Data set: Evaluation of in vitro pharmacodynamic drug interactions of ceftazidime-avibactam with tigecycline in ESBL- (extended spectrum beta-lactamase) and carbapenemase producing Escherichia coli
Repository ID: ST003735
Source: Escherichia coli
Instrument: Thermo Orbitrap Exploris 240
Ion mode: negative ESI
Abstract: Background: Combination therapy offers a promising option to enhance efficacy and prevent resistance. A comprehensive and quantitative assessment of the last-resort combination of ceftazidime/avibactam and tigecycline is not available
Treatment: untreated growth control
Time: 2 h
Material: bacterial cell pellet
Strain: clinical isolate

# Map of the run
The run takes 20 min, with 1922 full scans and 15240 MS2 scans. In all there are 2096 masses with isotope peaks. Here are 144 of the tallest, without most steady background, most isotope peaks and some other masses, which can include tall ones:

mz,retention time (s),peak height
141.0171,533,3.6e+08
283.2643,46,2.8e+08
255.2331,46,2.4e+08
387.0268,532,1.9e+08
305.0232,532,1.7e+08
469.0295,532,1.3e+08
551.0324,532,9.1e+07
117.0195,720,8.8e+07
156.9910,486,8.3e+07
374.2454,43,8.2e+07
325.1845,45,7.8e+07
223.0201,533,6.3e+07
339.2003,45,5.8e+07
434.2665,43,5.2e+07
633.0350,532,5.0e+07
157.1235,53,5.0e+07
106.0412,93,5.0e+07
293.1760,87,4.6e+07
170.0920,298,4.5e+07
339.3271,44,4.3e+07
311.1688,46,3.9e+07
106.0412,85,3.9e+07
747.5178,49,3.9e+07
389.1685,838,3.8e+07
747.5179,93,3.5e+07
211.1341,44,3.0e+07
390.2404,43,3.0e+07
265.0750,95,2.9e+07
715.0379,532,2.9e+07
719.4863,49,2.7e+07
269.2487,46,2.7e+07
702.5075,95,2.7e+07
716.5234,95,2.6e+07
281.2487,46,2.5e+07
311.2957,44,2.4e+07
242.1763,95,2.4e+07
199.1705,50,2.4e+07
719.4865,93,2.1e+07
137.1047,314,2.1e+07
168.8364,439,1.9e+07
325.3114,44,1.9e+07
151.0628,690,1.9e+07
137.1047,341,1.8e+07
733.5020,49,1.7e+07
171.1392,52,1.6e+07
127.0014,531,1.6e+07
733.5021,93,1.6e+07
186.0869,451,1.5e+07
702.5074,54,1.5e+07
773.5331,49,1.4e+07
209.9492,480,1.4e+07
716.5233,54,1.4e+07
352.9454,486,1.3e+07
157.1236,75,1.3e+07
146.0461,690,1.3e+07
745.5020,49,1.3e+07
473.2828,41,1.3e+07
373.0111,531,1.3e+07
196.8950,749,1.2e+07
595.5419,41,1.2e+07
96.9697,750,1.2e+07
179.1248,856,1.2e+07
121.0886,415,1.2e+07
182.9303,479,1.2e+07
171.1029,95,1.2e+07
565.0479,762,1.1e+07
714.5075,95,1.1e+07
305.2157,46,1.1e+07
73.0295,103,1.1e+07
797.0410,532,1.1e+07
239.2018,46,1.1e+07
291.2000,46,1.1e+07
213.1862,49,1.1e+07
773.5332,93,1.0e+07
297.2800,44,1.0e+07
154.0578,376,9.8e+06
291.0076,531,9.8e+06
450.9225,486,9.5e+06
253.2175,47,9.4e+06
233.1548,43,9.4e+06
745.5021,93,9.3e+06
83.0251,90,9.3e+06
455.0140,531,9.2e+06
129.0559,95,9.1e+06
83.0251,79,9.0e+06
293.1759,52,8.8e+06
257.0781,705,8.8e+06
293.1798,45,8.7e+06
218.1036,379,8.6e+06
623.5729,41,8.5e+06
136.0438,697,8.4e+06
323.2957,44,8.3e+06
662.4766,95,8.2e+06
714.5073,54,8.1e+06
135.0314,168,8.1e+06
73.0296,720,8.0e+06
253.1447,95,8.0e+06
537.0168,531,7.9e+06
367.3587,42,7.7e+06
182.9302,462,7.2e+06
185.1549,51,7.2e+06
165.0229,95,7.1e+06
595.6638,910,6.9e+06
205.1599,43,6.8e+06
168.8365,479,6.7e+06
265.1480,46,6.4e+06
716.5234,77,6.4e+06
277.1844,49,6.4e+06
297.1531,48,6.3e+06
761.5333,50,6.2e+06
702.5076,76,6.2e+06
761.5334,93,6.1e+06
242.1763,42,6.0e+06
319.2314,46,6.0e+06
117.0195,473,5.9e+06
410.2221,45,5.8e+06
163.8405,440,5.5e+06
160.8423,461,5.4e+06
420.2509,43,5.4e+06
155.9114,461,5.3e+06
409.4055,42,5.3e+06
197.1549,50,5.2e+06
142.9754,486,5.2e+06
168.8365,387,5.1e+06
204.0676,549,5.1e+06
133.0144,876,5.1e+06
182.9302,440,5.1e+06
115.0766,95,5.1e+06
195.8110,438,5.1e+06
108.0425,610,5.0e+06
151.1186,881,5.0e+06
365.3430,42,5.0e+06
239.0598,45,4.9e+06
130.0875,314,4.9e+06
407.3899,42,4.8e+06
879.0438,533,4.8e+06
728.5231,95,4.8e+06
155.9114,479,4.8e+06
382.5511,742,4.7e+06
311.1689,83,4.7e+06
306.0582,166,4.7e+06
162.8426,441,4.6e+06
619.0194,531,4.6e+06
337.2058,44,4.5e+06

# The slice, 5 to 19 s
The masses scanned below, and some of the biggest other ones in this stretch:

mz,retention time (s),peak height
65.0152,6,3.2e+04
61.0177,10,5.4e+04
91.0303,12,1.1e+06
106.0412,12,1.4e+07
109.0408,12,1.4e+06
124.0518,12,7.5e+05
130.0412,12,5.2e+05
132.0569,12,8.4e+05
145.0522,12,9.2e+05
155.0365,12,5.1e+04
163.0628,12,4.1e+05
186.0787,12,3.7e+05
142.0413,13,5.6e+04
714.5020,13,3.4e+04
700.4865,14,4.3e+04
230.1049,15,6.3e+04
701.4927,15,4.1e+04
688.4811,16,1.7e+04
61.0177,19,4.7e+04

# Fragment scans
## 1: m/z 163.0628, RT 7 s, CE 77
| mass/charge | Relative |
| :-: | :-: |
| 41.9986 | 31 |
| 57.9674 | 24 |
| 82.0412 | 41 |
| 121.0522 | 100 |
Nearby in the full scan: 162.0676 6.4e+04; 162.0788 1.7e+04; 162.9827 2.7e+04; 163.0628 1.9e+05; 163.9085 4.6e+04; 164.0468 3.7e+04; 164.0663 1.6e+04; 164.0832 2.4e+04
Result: C7H7N4O-; most likely C7H8N4O as [M-H]-. No structure assigned. (p = 0.90).
Fragment ions: 41.9986 CNO- (C6H7N3 lost); 82.0412 C3H4N3- (C4H3NO lost); 121.0522 C5H5N4- (C2H2O lost)

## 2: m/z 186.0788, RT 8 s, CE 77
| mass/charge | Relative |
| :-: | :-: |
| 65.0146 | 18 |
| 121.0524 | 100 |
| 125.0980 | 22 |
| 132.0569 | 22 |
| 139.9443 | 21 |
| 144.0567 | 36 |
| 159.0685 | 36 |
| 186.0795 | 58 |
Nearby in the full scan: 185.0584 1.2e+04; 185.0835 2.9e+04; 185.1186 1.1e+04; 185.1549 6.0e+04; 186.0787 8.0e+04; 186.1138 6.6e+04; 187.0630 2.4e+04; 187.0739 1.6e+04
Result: C9H8N5-; most likely C9H9N5 as [M-H]-. No structure assigned. A better scan would help confirm this. (p = 0.80) The spectrum may be mixed.
Fragment ions: 65.0146 C3HN2- (C6H7N3 lost); 121.0524 C5H5N4- (C4H3N lost); 132.0569 C7H6N3- (C2H2N2 lost); 144.0567 C8H6N3- (CH2N2 lost); 159.0685 C8H7N4- (HCN lost); 186.0795 precursor

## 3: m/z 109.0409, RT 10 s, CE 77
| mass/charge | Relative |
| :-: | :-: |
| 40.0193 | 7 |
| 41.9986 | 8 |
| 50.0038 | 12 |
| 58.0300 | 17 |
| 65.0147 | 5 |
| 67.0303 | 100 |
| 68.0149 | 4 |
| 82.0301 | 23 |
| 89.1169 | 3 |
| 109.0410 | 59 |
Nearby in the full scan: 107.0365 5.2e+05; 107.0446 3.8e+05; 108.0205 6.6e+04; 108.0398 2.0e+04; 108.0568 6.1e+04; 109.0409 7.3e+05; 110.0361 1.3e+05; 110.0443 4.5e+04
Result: C5H5N2O-; most likely C5H6N2O as [M-H]-. No structure assigned. (p = 0.99).
Chance of each structure for C5H6N2O [M-H]-: N-[(Z)-2-cyanoethenyl]acetamide, CC(=O)NC=CC#N: 0.31; N-(1-cyanoethenyl)acetamide, C=C(C#N)NC(C)=O: 0.08; not listed: 0.61
Fragment ions: 40.0193 C2H2N- (C3H3NO lost); 41.9986 CNO- (C4H5N lost); 50.0038 C3N- (C2H5NO lost); 65.0147 C3HN2- (C2H4O lost); 67.0303 C3H3N2- (C2H2O lost); 68.0149 C3H2NO- (C2H3N lost); 82.0301 C4H4NO- (HCN lost); 109.0410 precursor

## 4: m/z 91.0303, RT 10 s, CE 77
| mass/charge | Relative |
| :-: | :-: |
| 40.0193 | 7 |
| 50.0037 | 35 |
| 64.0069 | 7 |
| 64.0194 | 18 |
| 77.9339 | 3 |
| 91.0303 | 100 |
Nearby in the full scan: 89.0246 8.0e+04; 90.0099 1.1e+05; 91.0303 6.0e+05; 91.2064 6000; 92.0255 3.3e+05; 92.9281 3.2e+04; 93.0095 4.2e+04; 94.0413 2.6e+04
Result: The ion is C5H3N2-. (p = 1.00).
Fragment ions: 50.0037 C3N- (C2H3N lost); 64.0069 C3N2-•; 64.0194 C4H2N- (HCN lost); 91.0303 precursor

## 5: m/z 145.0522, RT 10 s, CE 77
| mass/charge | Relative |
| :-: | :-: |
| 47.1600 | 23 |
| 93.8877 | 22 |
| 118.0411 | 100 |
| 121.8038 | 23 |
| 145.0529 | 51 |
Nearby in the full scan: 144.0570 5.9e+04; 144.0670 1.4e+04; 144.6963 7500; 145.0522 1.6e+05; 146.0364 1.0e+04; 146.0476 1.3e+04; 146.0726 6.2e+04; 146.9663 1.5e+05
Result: C7H5N4-; most likely C7H6N4 as [M-H]-. No structure assigned. A better scan would help confirm this. (p = 0.87).
Fragment ions: 118.0411 C6H4N3- (HCN lost); 145.0529 precursor

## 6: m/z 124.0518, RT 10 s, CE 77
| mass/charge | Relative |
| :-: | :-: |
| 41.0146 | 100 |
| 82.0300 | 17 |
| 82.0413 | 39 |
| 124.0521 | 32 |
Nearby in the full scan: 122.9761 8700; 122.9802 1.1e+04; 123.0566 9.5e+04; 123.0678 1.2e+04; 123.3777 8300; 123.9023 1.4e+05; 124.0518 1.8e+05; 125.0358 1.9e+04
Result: C5H6N3O-; most likely C5H7N3O as [M-H]-. No structure assigned. (p = 0.98).
Chance of each structure for C5H7N3O [M-H]-: CC1=NC(=N)NC(=O)C1 (in silico): 0.06; 6-amino-2-imino-3H-pyridin-4-ol, N=C1CC(O)=CC(N)=N1: 0.04; not listed: 0.90
Fragment ions: 82.0300 C4H4NO- (CH2N2 lost); 82.0413 C3H4N3- (C2H2O lost); 124.0521 precursor

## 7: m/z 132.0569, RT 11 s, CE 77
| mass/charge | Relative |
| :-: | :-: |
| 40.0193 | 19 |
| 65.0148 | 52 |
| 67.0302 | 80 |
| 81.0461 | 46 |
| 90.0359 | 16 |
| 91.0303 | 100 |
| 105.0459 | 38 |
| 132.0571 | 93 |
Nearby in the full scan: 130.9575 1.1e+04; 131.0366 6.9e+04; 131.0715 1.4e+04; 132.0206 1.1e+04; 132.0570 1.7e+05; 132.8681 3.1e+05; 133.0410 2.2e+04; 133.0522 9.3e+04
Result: The ion is C7H6N3-. (p = 1.00).
Fragment ions: 40.0193 C2H2N- (C5H4N2 lost); 65.0148 C3HN2- (C4H5N lost); 67.0302 C3H3N2- (C4H3N lost); 90.0359 C6H4N- (CH2N2 lost); 91.0303 C5H3N2- (C2H3N lost); 105.0459 C6H5N2- (HCN lost); 132.0571 precursor

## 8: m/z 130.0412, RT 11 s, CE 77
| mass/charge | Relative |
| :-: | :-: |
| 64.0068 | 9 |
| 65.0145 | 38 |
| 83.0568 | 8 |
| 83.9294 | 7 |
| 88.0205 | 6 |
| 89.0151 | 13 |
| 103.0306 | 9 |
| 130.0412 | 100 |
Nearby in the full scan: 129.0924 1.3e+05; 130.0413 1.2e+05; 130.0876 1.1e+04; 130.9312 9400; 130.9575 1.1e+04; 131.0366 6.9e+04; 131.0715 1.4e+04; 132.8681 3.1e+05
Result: The ion is C7H4N3-. (p = 1.00).
Fragment ions: 64.0068 C3N2-•; 65.0145 C3HN2- (C4H3N lost); 130.0412 precursor

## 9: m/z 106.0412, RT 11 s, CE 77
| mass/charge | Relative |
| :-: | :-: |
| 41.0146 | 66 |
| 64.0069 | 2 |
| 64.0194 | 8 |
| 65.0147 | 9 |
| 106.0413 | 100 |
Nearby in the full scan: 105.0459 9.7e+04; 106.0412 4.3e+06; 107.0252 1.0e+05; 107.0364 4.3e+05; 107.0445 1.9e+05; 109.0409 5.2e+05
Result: C5H4N3-; most likely C5H5N3 as [M-H]-. No structure assigned. (p = 0.90).
Chance of each structure for C5H5N3 [M-H]-: 5-ethynyl-1H-imidazol-2-amine, C#Cc1cnc(N)[nH]1: 0.11; CC(CC#N)=NC#N (in silico): 0.04; not listed: 0.85
Fragment ions: 64.0194 C4H2N- (CH2N2 lost); 65.0147 C3HN2- (C2H3N lost); 106.0413 precursor

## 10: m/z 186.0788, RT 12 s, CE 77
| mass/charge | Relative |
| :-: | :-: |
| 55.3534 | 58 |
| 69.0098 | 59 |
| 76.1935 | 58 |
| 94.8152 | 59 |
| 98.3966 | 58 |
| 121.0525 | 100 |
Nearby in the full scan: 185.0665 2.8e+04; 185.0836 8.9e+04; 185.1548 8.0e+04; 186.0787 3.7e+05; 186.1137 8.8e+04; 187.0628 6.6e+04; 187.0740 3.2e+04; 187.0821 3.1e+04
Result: Tentative composition C9H8N5-. Much of the strong signal is not assigned to this ion.

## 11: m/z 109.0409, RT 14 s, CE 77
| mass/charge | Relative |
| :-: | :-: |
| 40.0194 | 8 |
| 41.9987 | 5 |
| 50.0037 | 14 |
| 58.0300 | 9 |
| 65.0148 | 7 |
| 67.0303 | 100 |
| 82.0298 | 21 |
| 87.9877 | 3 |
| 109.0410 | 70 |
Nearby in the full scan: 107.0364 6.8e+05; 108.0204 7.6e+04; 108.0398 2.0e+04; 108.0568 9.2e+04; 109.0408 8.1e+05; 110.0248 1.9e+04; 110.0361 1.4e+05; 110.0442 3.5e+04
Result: C5H5N2O-; most likely C5H6N2O as [M-H]-. No structure assigned. (p = 0.99).
Chance of each structure for C5H6N2O [M-H]-: N-[(Z)-2-cyanoethenyl]acetamide, CC(=O)NC=CC#N: 0.31; N-(1-cyanoethenyl)acetamide, C=C(C#N)NC(C)=O: 0.08; not listed: 0.61
Fragment ions: 40.0194 C2H2N- (C3H3NO lost); 41.9987 CNO- (C4H5N lost); 50.0037 C3N- (C2H5NO lost); 65.0148 C3HN2- (C2H4O lost); 67.0303 C3H3N2- (C2H2O lost); 82.0298 C4H4NO- (HCN lost); 109.0410 precursor

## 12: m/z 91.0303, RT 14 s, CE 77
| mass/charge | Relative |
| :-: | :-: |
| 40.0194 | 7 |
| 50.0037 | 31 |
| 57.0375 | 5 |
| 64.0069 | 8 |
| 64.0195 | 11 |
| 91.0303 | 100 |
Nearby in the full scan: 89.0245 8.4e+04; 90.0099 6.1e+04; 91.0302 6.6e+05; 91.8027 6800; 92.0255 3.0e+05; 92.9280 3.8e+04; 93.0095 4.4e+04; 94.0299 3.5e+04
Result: The ion is C5H3N2-. (p = 1.00).
Fragment ions: 50.0037 C3N- (C2H3N lost); 64.0069 C3N2-•; 64.0195 C4H2N- (HCN lost); 91.0303 precursor

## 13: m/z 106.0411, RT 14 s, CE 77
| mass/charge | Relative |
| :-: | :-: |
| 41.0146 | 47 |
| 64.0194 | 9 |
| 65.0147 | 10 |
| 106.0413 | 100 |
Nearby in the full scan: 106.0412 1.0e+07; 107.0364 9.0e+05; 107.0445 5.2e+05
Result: C5H4N3-; most likely C5H5N3 as [M-H]-. No structure assigned. (p = 0.90).
Chance of each structure for C5H5N3 [M-H]-: 5-ethynyl-1H-imidazol-2-amine, C#Cc1cnc(N)[nH]1: 0.11; CC(CC#N)=NC#N (in silico): 0.04; not listed: 0.85
Fragment ions: 64.0194 C4H2N- (CH2N2 lost); 65.0147 C3HN2- (C2H3N lost); 106.0413 precursor

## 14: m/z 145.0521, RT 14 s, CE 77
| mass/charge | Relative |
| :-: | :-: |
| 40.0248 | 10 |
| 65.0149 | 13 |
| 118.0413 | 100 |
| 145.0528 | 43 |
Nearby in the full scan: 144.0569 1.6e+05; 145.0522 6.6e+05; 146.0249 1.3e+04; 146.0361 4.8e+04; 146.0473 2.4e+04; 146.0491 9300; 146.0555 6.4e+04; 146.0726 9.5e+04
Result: C7H5N4-; most likely C7H6N4 as [M-H]-. No structure assigned. (p = 0.91).
Fragment ions: 65.0149 C3HN2- (C4H4N2 lost); 118.0413 C6H4N3- (HCN lost); 145.0528 precursor

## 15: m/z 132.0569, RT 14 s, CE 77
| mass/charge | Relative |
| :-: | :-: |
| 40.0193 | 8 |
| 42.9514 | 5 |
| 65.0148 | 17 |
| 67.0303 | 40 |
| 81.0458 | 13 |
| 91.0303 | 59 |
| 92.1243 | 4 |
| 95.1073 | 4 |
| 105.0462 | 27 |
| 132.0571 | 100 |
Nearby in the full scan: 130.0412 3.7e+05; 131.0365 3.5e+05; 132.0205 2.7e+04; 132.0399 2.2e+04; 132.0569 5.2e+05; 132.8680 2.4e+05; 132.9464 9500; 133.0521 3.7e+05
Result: The ion is C7H6N3-. (p = 1.00).
Fragment ions: 40.0193 C2H2N- (C5H4N2 lost); 65.0148 C3HN2- (C4H5N lost); 67.0303 C3H3N2- (C4H3N lost); 91.0303 C5H3N2- (C2H3N lost); 105.0462 C6H5N2- (HCN lost); 132.0571 precursor

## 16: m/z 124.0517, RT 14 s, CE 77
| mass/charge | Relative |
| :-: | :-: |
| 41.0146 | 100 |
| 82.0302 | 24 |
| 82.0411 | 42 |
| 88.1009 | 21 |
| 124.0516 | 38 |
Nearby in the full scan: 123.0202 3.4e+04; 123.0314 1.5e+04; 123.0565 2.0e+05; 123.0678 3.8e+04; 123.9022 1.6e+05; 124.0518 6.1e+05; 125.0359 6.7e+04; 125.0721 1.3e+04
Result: The ion is C5H6N3O-. (p = 1.00).
Fragment ions: 82.0302 C4H4NO- (CH2N2 lost); 82.0411 C3H4N3- (C2H2O lost); 124.0516 precursor

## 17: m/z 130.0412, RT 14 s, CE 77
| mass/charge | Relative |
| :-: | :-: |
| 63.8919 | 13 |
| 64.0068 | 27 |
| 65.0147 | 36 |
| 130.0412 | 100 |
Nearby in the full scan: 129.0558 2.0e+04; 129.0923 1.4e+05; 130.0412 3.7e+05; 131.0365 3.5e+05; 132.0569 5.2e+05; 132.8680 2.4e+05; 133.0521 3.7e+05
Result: C7H4N3-; most likely C7H5N3 as [M-H]-. No structure assigned. (p = 0.90).
Chance of each structure for C7H5N3 [M-H]-: 1,4,9-triazabicyclo[5.3.0]deca-2,3,5,7,9-pentaene, C1=Cn2cncc2C=CN=1: 0.07; 1,4,10-triazabicyclo[5.3.0]deca-2,3,5,7,9-pentaene, C1=Cn2nccc2C=CN=1: 0.03; not listed: 0.90
Fragment ions: 64.0068 C3N2-•; 65.0147 C3HN2- (C4H3N lost); 130.0412 precursor

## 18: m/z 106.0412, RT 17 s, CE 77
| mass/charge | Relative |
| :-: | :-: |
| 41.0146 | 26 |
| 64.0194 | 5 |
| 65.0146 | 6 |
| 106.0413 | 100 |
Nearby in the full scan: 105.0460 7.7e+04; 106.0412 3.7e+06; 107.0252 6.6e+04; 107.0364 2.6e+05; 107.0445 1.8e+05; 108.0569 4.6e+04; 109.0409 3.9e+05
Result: The ion is C5H4N3-. (p = 1.00).
Fragment ions: 64.0194 C4H2N- (CH2N2 lost); 65.0146 C3HN2- (C2H3N lost); 106.0413 precursor

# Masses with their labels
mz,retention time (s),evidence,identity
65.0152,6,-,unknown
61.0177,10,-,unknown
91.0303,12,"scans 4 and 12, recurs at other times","C5H3N2- (perhaps background, or a peak's tail)"
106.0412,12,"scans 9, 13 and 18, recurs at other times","probably C5H5N3 [M-H]- (perhaps background, or a peak's tail)"
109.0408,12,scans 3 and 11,probably C5H6N2O [M-H]-
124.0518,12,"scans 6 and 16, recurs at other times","probably C5H7N3O [M-H]- (perhaps background, or a peak's tail)"
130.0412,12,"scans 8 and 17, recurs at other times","probably C7H5N3 [M-H]- (perhaps background, or a peak's tail)"
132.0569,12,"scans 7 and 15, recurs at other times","C7H6N3- (perhaps background, or a peak's tail)"
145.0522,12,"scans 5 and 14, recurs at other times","probably C7H6N4 [M-H]- (perhaps background, or a peak's tail)"
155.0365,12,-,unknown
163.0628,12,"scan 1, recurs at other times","probably C7H8N4O [M-H]- (perhaps background, or a peak's tail)"
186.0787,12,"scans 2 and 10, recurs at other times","probably C9H9N5 [M-H]- (the spectrum may be mixed) (perhaps background, or a peak's tail)"
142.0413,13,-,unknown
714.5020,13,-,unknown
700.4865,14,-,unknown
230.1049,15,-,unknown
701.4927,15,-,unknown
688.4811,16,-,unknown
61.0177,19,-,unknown